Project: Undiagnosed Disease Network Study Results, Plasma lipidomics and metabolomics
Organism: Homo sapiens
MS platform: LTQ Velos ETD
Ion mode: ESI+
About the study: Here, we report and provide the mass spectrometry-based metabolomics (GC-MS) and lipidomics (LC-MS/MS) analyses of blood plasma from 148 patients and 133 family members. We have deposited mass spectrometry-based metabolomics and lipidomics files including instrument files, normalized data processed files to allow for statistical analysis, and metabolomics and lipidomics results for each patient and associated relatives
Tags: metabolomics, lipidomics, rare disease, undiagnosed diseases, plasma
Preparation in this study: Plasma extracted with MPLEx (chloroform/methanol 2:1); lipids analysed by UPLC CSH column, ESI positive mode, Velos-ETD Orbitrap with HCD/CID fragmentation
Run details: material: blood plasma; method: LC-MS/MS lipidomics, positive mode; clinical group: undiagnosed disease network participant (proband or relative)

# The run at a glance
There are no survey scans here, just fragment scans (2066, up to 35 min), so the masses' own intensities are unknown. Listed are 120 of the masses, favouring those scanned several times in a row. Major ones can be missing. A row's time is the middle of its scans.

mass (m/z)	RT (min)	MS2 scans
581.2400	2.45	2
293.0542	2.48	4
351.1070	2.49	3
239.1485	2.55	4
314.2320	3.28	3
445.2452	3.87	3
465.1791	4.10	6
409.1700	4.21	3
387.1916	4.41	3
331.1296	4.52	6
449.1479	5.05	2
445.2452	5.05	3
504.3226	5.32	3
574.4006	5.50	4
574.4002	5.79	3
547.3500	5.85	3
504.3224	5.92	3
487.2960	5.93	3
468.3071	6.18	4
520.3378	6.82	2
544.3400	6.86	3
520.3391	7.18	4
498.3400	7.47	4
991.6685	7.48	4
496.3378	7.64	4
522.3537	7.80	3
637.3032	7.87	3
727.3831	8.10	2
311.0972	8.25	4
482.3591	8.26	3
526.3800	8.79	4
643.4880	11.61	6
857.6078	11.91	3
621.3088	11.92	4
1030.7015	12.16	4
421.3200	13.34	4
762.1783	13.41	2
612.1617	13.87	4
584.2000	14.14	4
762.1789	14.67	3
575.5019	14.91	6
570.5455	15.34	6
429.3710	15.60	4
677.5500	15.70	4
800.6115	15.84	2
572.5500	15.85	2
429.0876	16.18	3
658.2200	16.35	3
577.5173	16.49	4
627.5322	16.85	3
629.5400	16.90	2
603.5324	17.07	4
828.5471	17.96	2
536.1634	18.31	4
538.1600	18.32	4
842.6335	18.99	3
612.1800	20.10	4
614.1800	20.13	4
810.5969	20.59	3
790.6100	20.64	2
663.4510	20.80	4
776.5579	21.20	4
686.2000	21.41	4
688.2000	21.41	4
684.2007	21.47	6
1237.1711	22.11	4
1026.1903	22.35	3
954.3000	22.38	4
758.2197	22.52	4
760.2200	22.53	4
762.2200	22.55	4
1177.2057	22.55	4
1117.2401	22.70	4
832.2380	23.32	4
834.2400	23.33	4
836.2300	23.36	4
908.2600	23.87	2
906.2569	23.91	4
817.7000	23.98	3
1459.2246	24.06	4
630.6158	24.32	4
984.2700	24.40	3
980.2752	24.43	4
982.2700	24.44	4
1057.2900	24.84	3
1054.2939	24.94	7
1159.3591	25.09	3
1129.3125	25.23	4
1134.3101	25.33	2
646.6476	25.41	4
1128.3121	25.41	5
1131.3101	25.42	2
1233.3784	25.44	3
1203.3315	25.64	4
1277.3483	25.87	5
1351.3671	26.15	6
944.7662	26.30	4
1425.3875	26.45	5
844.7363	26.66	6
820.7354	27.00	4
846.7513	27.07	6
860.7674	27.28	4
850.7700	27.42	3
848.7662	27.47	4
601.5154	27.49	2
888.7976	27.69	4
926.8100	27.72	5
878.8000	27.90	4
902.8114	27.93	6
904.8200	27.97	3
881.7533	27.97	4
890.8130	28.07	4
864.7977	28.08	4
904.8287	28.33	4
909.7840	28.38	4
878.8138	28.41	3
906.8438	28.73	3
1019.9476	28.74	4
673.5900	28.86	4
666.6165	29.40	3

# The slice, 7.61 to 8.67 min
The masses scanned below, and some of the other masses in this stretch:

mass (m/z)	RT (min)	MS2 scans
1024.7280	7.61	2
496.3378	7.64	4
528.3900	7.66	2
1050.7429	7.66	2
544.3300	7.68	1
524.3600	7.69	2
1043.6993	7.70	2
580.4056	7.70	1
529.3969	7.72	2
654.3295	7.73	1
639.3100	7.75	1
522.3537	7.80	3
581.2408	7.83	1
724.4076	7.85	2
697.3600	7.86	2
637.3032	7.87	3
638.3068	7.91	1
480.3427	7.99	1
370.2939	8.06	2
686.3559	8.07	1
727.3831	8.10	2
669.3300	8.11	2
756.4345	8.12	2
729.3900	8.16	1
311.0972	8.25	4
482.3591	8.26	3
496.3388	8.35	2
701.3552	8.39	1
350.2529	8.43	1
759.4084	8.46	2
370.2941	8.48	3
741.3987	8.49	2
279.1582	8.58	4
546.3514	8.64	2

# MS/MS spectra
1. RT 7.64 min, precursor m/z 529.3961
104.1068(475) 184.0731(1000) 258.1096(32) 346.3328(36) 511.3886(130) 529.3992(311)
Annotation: Formula candidates: C25H58N2O7P+ 0.75; C30H54N2NaO4+ 0.25. Under C25H58N2O7P+: assigned product ions: 511.3886 C25H56N2O6P+, 184.0731 C5H15NO4P+, 104.1068 C5H14NO+. Neutral losses: H2O to 511.3886.

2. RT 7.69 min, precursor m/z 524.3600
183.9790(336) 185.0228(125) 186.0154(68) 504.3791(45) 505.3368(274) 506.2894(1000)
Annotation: Ion formula C26H53NO7P+; adduct and structure open. What was isolated is the M+2 isotope of that ion.

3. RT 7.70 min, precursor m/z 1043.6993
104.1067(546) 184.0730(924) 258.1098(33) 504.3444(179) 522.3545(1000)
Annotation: Ion formula C52H105N2O14P2+; adduct and structure open.
Peaks: 184.0730 C5H15NO4P+; 104.1067 C5H14NO+

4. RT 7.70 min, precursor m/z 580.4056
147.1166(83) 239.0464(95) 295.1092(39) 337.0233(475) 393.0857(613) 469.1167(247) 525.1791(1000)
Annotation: Tentative composition C28H59N3O7P+. This scan alone may not settle the call. Some main peaks are unassigned, so the spectrum may be mixed.

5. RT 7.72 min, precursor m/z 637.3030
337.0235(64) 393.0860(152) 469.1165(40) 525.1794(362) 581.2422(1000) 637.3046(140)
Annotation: Formula candidates: C29H49O15+ 0.73. Top candidate: [M+H]+ of C29H48O15. Under C29H49O15+: fragment formulas: 581.2422 C25H41O15+, 525.1794 C21H33O15+, 393.0860 C11H21O15+. Neutral losses: C4H8 to 581.2422.

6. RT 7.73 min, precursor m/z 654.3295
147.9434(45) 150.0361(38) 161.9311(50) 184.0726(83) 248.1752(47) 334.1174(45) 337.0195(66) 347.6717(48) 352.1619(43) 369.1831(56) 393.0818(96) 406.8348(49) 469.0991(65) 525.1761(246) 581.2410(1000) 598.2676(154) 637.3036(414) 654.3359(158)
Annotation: Tentative composition C33H54NO8P2+.
Peaks: 654.3359 C33H54NO8P2+ (precursor); 637.3036 C33H51O8P2+; 598.2676 C29H46NO8P2+; 581.2410 C29H43O8P2+; 369.1831 C19H30O5P+; 334.1174 C10H26NO7P2+; 184.0726 C5H15NO4P+
Possible structures for C33H50O8P2 [M+NH4]+ (probability): CC(C)(C)c1ccc(OP2(=O)OCC3(CO2)COP(=O)(Oc2ccc(C(C)(C)C)cc2C(C)(C)C)OC3)c(C(C)(C)C)c1 (33%); something else (67%)

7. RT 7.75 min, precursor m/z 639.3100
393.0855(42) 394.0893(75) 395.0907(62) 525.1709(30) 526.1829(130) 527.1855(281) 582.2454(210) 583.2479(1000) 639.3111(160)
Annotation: Formula candidates: C34H48NaO10+ 0.12. Neutral losses: C4H8 to 583.2479.

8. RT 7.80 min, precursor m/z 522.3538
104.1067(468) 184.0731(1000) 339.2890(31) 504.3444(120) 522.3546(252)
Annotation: lysophosphatidylcholine; LPC 18:1; C26H52NO7P; [M+H]+. Double-bond position and branching are not determined.
Peaks: 522.3546 C26H53NO7P+ (precursor); 504.3444 C26H51NO6P+; 184.0731 C5H15NO4P+; 104.1067 C5H14NO+

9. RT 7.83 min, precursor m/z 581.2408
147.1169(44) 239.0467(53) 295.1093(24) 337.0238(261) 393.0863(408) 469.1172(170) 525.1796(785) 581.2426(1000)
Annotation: Formula candidates: C29H43O8P2+ 0.17. Neutral losses: C4H8 to 525.1796. Fragments with one fitting formula: 147.1169 C11H15+.

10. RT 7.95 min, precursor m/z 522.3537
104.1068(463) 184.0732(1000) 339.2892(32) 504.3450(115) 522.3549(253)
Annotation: Level 3: LPC 18:1 | C26H52NO7P | [M+H]+.
Peaks: 522.3549 C26H53NO7P+ (precursor); 504.3450 C26H51NO6P+; 184.0732 C5H15NO4P+; 104.1068 C5H14NO+

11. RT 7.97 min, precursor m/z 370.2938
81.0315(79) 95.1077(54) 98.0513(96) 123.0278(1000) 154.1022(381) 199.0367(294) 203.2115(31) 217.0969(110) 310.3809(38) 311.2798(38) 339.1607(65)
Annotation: Tentative composition C21H40NO4+. Some main peaks are unassigned, so the spectrum may be mixed.

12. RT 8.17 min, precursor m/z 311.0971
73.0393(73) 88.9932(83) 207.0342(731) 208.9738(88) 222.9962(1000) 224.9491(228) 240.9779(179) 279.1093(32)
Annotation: Reads as siloxane background ion. This scan alone may not settle the call.

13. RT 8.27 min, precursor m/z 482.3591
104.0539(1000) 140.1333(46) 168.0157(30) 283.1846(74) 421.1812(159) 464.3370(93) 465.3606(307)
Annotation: Ion formula C24H53NO6P+; adduct and structure open. This scan alone may not settle the call. Some main peaks are unassigned, so the spectrum may be mixed.

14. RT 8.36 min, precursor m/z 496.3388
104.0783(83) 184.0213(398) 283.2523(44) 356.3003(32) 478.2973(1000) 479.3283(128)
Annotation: Ion formula C24H51NO7P+; adduct and structure open. This scan alone may not settle the call. Some main peaks are unassigned, so the spectrum may be mixed.

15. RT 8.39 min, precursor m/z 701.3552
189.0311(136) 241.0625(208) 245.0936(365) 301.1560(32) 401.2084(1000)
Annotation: Tentative composition C35H59O10P2+.
Peaks: 401.2084 C20H34O6P+; 245.0936 C11H18O4P+; 241.0625 C11H14O4P+; 189.0311 C7H10O4P+

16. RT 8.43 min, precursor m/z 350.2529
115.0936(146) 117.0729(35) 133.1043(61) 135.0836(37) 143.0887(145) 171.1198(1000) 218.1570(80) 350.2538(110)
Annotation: Formula candidates: C18H40NOS2+ 0.14.

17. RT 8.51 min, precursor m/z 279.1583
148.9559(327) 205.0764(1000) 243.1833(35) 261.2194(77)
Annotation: Ion formula C16H23O4+; adduct and structure open. This scan alone may not settle the call. Some main peaks are unassigned, so the spectrum may be mixed.

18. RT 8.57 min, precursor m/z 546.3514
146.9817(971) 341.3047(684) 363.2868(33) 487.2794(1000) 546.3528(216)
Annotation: Likely the lipid LPC 18:0 (C26H54NO7P, [M+Na]+).
Peaks: 546.3528 C26H54NNaO7P+ (precursor); 487.2794 C23H45NaO7P+; 341.3047 C21H41O3+; 146.9817 C2H5NaO4P+

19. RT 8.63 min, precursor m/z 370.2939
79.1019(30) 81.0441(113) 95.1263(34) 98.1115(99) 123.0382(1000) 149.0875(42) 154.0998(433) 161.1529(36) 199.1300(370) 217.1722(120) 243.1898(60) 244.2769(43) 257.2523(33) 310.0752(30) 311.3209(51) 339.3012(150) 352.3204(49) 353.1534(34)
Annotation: Tentative composition C21H40NO4+. This scan alone may not settle the call. Some main peaks are unassigned, so the spectrum may be mixed.

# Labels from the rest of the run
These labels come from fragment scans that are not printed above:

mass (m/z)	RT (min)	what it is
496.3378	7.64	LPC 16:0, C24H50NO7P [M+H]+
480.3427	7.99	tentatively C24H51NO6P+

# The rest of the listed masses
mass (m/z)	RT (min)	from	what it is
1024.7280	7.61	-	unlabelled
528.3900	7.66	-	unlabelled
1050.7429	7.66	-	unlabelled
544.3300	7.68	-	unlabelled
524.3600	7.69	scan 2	perhaps an isotope peak of C26H53NO7P+
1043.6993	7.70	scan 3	C52H105N2O14P2+
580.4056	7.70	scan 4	tentatively C28H59N3O7P+ (the spectrum may be mixed)
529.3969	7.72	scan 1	unlabelled
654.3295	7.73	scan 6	tentatively C33H54NO8P2+
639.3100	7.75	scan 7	unlabelled
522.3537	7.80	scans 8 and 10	LPC 18:1, C26H52NO7P [M+H]+
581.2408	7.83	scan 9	unlabelled
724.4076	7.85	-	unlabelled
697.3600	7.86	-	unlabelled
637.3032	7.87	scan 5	unlabelled
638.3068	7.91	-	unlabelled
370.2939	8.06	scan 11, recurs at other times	tentatively C21H40NO4+ (the spectrum may be mixed) (perhaps background, or a peak's tail)
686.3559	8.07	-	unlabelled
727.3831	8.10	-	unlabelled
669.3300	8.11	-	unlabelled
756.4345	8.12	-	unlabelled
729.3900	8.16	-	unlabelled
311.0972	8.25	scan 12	probably a siloxane background ion
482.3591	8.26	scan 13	probably C24H53NO6P+ (the spectrum may be mixed)
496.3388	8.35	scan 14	probably C24H51NO7P+ (the spectrum may be mixed)
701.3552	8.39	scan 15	tentatively C35H59O10P2+
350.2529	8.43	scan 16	unlabelled
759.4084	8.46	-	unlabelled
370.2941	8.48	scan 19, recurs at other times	tentatively C21H40NO4+ (the spectrum may be mixed) (perhaps background, or a peak's tail)
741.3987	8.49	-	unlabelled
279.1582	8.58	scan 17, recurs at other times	probably C16H23O4+ (the spectrum may be mixed) (perhaps background, or a peak's tail)
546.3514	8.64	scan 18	likely LPC 18:0, C26H54NO7P [M+Na]+